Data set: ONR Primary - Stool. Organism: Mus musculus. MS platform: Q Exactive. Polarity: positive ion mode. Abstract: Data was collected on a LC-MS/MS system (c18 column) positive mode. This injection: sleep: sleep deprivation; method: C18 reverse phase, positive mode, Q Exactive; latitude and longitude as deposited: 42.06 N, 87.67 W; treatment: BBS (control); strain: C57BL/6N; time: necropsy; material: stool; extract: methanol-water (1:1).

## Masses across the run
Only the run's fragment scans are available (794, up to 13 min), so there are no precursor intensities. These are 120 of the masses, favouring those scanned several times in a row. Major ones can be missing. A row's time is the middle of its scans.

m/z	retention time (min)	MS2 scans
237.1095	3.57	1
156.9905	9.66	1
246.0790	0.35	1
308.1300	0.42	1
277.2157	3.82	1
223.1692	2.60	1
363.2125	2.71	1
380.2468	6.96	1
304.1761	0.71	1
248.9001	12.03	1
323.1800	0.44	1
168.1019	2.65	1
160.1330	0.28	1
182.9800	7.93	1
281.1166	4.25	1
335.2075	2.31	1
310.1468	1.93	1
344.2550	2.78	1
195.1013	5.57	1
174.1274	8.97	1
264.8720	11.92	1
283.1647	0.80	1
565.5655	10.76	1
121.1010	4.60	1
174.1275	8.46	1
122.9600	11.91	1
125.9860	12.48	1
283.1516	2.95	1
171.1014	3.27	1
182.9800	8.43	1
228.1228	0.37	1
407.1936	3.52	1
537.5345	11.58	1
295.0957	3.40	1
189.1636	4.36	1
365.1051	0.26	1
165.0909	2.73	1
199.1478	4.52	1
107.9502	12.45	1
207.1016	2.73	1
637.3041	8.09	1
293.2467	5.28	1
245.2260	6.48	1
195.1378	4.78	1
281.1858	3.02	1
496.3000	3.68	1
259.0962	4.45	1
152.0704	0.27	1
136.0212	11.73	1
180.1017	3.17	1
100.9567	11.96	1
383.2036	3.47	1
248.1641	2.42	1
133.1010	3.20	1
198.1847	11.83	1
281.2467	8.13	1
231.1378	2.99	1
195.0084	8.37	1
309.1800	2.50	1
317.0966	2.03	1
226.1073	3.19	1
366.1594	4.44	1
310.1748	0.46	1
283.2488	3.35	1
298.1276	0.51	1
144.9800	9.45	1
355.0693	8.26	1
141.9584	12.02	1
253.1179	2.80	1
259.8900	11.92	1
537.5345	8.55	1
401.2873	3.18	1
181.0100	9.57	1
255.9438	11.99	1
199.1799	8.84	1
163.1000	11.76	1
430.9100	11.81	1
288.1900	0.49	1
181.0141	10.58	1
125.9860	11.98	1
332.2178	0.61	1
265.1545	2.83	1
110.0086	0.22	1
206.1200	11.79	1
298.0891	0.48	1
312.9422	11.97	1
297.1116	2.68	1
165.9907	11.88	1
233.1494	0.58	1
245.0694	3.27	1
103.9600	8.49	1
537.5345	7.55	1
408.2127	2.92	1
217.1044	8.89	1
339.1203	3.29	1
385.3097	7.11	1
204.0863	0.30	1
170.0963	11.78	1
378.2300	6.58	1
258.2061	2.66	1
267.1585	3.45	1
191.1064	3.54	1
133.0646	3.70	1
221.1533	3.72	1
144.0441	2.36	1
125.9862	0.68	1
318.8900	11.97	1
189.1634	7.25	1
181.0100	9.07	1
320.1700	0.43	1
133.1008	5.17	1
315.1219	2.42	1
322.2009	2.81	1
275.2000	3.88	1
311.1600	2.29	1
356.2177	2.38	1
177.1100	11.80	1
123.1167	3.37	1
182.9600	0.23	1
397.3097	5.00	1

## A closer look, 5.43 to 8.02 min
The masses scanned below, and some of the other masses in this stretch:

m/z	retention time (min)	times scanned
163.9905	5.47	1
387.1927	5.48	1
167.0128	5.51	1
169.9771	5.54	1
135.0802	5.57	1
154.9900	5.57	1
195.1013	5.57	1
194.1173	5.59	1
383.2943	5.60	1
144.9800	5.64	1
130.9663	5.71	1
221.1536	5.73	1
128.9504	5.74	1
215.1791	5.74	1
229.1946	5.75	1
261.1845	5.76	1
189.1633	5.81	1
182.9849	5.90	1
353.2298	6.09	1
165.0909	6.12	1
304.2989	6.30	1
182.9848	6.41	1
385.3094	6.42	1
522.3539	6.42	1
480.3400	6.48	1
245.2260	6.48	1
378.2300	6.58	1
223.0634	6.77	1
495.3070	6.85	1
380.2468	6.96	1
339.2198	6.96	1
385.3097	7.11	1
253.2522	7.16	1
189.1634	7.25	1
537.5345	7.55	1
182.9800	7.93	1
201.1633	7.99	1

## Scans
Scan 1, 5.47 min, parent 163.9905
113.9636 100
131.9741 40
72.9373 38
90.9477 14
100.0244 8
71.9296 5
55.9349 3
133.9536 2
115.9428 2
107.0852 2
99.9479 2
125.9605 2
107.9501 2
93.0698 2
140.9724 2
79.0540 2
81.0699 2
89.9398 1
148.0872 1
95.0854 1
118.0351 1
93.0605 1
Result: Reads as inorganic or metal-containing ion. Confidence 0.80.

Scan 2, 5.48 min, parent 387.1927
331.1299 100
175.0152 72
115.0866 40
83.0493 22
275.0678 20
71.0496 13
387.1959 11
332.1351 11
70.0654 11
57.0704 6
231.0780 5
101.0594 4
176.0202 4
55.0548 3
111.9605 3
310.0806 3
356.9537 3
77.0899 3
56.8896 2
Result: Precursor loses C4H8 to 331.1299. Fragments: 115.0866 C5H11N2O+, 83.0493 C5H7O+, 71.0496 C4H7O+, 70.0654 C4H8N+. Best ion formula, uncertain: C21H27N2O5+.

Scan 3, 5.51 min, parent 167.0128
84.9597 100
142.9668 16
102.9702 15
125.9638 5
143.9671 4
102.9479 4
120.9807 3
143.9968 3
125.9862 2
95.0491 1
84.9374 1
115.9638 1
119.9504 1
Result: Reads as inorganic or metal-containing ion. Confidence 0.80.

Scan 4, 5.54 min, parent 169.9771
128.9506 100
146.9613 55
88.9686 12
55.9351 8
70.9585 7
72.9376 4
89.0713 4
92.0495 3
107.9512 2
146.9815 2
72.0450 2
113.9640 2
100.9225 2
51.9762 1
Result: Reads as inorganic or metal-containing ion. Confidence 0.80.

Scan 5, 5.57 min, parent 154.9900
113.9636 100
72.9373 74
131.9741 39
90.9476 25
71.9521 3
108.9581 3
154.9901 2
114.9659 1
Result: Reads as inorganic or metal-containing ion. Confidence 0.80.

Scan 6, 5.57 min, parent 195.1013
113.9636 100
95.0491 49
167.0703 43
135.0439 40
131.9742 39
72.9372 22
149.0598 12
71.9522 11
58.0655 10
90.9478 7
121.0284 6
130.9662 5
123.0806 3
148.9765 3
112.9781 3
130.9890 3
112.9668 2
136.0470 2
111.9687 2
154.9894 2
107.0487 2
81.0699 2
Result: Precursor loses C2H4 to 167.0703, C2H6O to 149.0598. Peaks explained: 167.0703 C9H11O3+, 149.0598 C9H9O2+, 135.0439 C8H7O2+, 95.0491 C6H7O+. Likely formula C11H14O3 ([M+H]+, ion C11H15O3+).

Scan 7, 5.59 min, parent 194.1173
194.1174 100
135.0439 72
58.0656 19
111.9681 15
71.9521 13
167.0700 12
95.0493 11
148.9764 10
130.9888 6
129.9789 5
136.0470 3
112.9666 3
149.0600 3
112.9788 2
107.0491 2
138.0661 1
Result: Precursor loses C3H9N to 135.0439. Assigned ions: 135.0439 C8H7O2+, 95.0493 C6H7O+, 58.0656 C3H8N+. Likely formula C11H16NO2 ([M]+, ion C11H16NO2+). Confidence 0.79.
Candidates for C11H16NO2 [M]+, with the chance of each: (4-carboxyphenyl)methyl-trimethylazanium, C[N+](C)(C)Cc1ccc(C(=O)O)cc1 (0.48) | (3-carboxyphenyl)methyl-trimethylazanium, C[N+](C)(C)Cc1cccc(C(=O)O)c1 (0.03) | none of these (0.49)

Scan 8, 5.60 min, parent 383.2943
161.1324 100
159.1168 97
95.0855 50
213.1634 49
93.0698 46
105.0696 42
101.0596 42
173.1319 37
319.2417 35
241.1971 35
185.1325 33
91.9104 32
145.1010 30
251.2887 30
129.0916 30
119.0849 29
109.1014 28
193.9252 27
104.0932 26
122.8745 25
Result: Best ion formula, uncertain: C26H39O2+. Confidence 0.73.

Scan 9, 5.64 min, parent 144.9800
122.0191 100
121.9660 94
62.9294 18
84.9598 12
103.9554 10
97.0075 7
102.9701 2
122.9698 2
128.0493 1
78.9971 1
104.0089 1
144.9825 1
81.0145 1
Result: Reads as inorganic or metal-containing ion. Confidence 0.80.

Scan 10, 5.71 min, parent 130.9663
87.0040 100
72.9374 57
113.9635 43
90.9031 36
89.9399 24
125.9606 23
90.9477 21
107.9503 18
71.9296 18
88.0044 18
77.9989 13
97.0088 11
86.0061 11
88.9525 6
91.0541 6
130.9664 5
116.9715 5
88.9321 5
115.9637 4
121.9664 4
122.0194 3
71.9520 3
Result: Reads as inorganic or metal-containing ion. Confidence 0.80.

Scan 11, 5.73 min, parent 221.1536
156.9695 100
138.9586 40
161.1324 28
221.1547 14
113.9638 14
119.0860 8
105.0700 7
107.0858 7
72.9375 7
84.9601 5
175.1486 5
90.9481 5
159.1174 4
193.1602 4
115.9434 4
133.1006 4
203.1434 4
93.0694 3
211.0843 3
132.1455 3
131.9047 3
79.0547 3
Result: Precursor loses C2H4O2 to 161.1324. The ion is C14H21O2+. A better scan would help confirm this. Much of the strong signal is not assigned to this ion.

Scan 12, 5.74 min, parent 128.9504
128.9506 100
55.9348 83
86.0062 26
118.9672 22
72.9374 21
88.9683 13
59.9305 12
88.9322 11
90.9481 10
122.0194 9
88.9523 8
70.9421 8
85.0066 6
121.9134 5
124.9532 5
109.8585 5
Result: Reads as inorganic or metal-containing ion. Confidence 0.80.

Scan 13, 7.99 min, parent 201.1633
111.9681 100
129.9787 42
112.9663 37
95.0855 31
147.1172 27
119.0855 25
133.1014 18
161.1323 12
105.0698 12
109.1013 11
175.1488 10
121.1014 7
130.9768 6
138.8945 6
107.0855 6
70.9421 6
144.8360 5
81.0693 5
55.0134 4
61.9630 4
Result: Precursor loses C5H8 to 133.1014. Peaks explained: 147.1172 C11H15+, 95.0855 C7H11+. The ion is C15H21+. Much of the strong signal is not assigned to this ion.

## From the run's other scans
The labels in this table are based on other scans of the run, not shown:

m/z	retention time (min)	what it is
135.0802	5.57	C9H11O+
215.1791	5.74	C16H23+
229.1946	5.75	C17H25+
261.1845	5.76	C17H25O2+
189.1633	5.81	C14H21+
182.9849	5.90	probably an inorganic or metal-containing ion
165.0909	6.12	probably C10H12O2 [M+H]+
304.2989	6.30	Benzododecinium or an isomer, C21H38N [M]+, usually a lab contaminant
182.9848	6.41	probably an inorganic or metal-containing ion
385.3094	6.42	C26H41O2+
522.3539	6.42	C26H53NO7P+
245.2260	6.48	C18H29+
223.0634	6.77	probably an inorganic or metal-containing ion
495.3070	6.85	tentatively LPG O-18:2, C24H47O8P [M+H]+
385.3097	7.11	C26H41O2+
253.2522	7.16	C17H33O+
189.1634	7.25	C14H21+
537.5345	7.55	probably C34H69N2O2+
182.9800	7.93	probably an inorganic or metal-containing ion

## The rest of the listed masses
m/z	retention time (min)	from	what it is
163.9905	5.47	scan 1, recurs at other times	probably an inorganic or metal-containing ion (perhaps background, or a peak's tail)
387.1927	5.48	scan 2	tentatively C21H27N2O5+
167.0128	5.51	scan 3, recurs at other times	probably an inorganic or metal-containing ion (perhaps background, or a peak's tail)
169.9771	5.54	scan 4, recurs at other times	probably an inorganic or metal-containing ion (perhaps background, or a peak's tail)
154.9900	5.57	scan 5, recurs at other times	probably an inorganic or metal-containing ion (perhaps background, or a peak's tail)
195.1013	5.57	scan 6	probably C11H14O3 [M+H]+
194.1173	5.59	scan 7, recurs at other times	probably C11H16NO2 [M]+ (perhaps background, or a peak's tail)
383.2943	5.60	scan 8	tentatively C26H39O2+
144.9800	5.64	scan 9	probably an inorganic or metal-containing ion
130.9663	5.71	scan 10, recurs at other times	probably an inorganic or metal-containing ion (perhaps background, or a peak's tail)
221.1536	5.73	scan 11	probably C14H21O2+ (the spectrum may be mixed)
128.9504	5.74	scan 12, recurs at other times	probably an inorganic or metal-containing ion (perhaps background, or a peak's tail)
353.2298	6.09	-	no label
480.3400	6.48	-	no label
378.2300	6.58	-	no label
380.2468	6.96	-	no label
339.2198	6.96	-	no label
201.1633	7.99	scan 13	probably C15H21+ (the spectrum may be mixed)